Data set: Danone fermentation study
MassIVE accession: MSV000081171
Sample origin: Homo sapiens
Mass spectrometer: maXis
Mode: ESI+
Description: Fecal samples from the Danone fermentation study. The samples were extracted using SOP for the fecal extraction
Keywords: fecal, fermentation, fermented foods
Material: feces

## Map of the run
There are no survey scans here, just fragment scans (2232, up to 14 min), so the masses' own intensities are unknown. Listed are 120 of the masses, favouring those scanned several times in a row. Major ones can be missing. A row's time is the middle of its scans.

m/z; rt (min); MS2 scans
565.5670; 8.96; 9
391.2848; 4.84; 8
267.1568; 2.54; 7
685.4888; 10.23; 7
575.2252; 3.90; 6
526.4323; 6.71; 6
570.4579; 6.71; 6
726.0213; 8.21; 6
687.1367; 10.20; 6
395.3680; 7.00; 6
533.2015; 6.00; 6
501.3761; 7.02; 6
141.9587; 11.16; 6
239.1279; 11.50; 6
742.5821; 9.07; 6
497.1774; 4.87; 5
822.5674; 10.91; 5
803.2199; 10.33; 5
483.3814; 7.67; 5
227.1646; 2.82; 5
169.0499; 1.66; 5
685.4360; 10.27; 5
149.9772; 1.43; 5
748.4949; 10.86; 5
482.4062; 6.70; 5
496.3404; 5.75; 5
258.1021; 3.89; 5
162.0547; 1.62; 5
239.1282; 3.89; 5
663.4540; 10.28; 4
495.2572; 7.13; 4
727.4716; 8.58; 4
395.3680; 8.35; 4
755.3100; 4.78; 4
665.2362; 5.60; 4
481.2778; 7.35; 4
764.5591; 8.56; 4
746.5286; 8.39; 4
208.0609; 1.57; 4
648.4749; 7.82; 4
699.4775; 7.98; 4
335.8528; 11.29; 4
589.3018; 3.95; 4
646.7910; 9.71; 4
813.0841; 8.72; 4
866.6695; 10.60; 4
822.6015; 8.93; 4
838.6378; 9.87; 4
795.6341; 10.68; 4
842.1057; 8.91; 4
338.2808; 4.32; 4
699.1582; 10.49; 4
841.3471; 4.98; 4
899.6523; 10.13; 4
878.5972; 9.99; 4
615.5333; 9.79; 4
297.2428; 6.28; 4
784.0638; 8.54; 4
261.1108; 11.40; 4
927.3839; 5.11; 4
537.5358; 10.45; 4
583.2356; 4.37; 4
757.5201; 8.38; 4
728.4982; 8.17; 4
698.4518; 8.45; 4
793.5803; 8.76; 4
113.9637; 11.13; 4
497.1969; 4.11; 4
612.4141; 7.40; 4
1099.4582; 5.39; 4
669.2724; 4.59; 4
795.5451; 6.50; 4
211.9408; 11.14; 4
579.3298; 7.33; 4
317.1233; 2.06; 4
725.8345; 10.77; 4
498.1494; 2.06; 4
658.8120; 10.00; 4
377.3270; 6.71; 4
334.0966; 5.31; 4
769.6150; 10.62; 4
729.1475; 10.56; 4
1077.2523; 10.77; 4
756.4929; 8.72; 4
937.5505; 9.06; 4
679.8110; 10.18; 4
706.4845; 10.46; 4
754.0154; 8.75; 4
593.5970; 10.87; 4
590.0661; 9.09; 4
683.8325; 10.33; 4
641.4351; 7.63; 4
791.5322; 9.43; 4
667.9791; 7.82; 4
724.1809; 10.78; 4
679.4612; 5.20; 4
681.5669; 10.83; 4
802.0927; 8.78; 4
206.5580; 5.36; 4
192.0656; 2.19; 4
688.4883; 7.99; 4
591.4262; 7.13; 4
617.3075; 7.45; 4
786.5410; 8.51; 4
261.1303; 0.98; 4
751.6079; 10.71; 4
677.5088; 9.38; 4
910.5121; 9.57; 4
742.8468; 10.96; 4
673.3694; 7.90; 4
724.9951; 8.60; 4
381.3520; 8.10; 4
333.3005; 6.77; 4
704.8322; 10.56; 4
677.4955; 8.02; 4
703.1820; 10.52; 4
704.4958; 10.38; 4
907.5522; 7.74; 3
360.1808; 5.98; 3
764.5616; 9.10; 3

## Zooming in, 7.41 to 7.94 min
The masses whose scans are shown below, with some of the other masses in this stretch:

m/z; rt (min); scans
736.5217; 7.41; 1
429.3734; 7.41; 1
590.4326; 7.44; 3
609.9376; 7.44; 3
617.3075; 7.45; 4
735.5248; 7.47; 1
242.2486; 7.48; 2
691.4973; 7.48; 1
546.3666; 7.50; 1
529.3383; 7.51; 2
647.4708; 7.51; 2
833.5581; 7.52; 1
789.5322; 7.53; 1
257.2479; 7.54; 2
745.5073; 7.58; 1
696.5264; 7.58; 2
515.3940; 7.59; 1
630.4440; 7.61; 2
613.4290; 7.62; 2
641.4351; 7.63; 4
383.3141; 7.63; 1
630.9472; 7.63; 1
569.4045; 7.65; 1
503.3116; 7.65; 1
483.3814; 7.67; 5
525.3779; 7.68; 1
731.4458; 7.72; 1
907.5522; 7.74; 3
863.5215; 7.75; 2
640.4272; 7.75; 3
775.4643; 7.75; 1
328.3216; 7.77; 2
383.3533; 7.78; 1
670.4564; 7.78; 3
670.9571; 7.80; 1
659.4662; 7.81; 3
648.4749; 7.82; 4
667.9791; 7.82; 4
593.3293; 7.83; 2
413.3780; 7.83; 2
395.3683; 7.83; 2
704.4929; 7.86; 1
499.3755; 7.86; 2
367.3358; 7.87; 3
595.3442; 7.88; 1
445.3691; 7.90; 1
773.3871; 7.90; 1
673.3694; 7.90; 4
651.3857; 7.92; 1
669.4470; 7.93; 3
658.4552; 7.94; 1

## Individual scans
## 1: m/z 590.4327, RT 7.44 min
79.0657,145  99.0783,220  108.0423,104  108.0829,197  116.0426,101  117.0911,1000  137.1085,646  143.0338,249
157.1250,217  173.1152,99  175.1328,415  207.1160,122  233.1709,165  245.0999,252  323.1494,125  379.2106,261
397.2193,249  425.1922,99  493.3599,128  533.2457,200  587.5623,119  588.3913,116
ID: Low-mass fragments fit 117.0911 C6H13O2+.

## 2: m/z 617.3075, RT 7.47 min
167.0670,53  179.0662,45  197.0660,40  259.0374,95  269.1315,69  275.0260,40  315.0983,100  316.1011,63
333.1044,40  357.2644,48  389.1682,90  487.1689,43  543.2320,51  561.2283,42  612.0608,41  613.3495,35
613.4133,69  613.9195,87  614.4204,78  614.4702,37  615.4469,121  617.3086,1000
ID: Unknown.

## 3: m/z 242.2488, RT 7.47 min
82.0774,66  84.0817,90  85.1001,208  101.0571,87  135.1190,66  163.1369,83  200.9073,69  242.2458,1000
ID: Best ion formula, uncertain: C15H32NO+. A better scan would help confirm this.

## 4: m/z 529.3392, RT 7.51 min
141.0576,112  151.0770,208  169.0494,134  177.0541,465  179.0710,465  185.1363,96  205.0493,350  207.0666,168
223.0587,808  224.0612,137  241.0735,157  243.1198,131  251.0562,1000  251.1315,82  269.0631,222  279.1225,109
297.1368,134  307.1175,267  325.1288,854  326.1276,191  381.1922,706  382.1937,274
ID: Best ion formula, uncertain: C28H49O9+. A better scan would help confirm this.

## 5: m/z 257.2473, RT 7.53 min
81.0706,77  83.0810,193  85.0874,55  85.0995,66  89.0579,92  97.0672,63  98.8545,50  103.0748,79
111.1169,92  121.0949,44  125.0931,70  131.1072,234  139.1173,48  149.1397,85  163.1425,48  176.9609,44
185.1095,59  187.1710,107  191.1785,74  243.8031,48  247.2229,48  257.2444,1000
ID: Low-mass fragments fit 131.1072 C7H15O2+, 111.1169 C8H15+.

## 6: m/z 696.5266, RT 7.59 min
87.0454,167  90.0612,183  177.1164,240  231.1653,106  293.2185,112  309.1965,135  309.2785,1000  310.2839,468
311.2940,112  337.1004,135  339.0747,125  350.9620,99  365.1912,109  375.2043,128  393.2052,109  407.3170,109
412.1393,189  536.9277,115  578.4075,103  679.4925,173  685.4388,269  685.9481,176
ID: Best ion formula, uncertain: C36H74NO11+. A better scan would help confirm this.

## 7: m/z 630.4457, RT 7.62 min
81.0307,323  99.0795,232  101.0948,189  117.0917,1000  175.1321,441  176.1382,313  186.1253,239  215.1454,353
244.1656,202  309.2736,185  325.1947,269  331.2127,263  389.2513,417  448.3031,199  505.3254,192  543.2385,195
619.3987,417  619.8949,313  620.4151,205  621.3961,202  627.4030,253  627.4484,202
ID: Low-mass fragments fit 117.0917 C6H13O2+.

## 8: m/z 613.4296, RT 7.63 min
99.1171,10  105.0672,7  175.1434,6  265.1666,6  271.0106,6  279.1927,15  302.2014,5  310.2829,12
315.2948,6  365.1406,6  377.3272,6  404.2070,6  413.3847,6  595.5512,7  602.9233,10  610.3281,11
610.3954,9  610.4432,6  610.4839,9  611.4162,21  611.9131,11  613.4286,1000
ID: Best ion formula, uncertain: C32H62NaO9+. Another ion of the same compound would help confirm this.

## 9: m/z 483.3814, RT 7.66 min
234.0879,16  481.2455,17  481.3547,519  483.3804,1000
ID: Composition C30H52NaO3+; not identified further. A better scan would help confirm this.

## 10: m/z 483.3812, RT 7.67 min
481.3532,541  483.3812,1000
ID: Composition C30H52NaO3+; not identified further. A better scan would help confirm this.

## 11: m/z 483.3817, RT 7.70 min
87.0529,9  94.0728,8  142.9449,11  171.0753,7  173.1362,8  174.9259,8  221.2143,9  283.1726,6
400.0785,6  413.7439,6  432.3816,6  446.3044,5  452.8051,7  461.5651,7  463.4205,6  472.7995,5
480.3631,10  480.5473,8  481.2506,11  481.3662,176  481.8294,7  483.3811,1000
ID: Best ion formula, uncertain: C30H52NaO3+. A better scan would help confirm this.

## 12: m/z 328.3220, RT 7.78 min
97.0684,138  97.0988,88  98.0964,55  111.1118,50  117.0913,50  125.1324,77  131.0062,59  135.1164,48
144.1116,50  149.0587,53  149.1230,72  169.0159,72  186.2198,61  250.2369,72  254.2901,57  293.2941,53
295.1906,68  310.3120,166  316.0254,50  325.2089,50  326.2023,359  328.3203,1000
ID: Composition C20H42NO2+; not identified further. A better scan would help confirm this.

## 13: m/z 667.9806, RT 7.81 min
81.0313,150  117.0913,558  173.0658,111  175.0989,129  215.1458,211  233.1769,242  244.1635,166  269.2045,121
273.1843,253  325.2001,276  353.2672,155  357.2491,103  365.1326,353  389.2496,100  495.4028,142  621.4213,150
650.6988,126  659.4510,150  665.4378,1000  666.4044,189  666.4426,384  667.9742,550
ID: Low-mass fragments fit 117.0913 C6H13O2+.

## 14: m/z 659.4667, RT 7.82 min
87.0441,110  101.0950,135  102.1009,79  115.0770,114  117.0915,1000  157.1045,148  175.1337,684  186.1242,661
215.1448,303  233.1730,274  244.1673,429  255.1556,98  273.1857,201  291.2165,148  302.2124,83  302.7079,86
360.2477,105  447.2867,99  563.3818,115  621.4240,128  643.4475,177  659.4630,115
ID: Low-mass fragments fit 117.0915 C6H13O2+, 87.0441 C4H7O2+.

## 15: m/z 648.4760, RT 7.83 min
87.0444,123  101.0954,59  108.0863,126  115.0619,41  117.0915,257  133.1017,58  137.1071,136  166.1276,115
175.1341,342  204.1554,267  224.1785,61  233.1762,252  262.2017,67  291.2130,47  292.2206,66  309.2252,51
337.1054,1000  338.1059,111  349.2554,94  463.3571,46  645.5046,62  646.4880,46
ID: Low-mass fragments fit 137.1071 C8H13N2+, 133.1017 C10H13+, 117.0915 C6H13O2+, 87.0444 C4H7O2+.

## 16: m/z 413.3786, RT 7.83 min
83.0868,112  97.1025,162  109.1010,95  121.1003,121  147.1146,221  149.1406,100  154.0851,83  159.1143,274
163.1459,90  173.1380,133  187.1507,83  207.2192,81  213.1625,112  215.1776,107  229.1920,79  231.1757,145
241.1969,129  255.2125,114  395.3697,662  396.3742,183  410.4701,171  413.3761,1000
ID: Best ion formula, uncertain: C29H49O+.

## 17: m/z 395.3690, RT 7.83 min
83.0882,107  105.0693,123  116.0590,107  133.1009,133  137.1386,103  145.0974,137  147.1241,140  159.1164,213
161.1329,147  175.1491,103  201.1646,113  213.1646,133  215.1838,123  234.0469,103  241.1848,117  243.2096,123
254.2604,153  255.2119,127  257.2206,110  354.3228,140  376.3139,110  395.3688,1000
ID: Composition C29H47+; not identified further. A better scan would help confirm this.

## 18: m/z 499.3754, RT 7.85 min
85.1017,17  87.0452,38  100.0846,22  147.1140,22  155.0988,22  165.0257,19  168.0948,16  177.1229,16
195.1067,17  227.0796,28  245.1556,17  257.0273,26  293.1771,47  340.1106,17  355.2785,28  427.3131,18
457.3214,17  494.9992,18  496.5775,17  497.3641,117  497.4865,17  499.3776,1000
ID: Best ion formula, uncertain: C30H52NaO4+. A better scan would help confirm this.

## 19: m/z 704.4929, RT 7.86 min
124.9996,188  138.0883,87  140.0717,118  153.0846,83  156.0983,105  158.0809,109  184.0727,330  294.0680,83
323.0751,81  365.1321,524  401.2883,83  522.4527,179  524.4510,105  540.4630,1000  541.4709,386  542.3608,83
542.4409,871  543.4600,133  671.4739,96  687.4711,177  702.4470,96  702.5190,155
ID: Neutral losses: C6H10O5 to 542.4409.

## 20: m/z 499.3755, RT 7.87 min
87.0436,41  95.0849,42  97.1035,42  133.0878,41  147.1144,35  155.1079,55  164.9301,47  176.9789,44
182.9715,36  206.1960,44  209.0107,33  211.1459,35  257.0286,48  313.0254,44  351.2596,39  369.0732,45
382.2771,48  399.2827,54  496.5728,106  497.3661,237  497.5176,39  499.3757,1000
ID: Best ion formula, uncertain: C30H52NaO4+. A better scan would help confirm this.

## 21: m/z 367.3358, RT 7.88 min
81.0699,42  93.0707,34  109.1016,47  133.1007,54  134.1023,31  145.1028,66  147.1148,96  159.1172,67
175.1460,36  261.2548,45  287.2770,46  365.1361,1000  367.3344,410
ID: Composition C27H43+; not identified further. A better scan would help confirm this. Some main peaks are unassigned, so the spectrum may be mixed.

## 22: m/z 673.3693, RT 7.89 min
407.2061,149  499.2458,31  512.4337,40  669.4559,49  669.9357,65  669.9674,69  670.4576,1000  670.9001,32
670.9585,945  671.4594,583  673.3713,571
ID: Best ion formula, uncertain: C39H54NaO8+. Another ion of the same compound would help confirm this. Some main peaks are unassigned, so the spectrum may be mixed.

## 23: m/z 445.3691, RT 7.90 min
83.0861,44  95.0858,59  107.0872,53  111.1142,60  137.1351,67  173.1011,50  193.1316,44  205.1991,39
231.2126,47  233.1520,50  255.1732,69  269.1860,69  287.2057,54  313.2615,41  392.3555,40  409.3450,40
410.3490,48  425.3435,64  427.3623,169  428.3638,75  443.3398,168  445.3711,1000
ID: Low-mass fragments fit 95.0858 C7H11+, 83.0861 C6H11+.

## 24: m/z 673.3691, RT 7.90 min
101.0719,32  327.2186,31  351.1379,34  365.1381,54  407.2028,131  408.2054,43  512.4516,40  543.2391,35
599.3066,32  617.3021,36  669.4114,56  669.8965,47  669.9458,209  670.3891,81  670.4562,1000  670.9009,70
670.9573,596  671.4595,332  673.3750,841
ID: Best ion formula, uncertain: C39H54NaO8+. Another ion of the same compound would help confirm this. Some main peaks are unassigned, so the spectrum may be mixed.

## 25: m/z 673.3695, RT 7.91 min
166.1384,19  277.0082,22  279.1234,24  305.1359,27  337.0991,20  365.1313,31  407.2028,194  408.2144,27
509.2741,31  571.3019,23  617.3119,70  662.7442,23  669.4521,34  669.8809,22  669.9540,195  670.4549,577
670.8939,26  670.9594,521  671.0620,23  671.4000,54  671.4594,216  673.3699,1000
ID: Best ion formula, uncertain: C39H54NaO8+. Another ion of the same compound would help confirm this. Some main peaks are unassigned, so the spectrum may be mixed.

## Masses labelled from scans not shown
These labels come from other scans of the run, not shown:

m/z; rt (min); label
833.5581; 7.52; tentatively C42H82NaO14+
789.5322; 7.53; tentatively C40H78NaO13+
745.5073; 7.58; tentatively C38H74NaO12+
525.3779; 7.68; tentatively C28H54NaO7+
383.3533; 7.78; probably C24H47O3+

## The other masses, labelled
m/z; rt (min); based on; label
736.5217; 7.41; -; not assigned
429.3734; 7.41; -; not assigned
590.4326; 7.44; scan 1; not assigned
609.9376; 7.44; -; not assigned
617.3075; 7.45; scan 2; not assigned
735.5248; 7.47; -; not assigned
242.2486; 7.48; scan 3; tentatively C15H32NO+
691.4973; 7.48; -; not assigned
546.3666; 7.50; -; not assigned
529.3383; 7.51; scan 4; tentatively C28H49O9+
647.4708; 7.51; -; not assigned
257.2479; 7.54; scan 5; not assigned
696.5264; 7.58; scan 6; tentatively C36H74NO11+
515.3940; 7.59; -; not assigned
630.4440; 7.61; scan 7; not assigned
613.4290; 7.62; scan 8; tentatively C32H62NaO9+
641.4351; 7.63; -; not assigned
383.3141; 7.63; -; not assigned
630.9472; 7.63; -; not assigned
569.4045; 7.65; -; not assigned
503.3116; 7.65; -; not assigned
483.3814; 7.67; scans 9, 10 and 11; probably C30H52NaO3+
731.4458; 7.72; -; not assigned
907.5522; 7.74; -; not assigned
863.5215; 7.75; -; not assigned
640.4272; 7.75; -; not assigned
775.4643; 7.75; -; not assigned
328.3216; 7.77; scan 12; probably C20H42NO2+
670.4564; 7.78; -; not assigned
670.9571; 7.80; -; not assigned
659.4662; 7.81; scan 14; not assigned
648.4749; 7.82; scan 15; not assigned
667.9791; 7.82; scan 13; not assigned
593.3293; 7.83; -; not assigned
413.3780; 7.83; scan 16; tentatively C29H49O+
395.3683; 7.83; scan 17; probably C29H47+
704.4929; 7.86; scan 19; not assigned
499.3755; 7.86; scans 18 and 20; tentatively C30H52NaO4+
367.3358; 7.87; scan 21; probably C27H43+ (the spectrum may be mixed)
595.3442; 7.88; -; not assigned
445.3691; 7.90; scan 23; not assigned
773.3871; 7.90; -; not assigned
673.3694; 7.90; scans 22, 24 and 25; tentatively C39H54NaO8+ (the spectrum may be mixed)
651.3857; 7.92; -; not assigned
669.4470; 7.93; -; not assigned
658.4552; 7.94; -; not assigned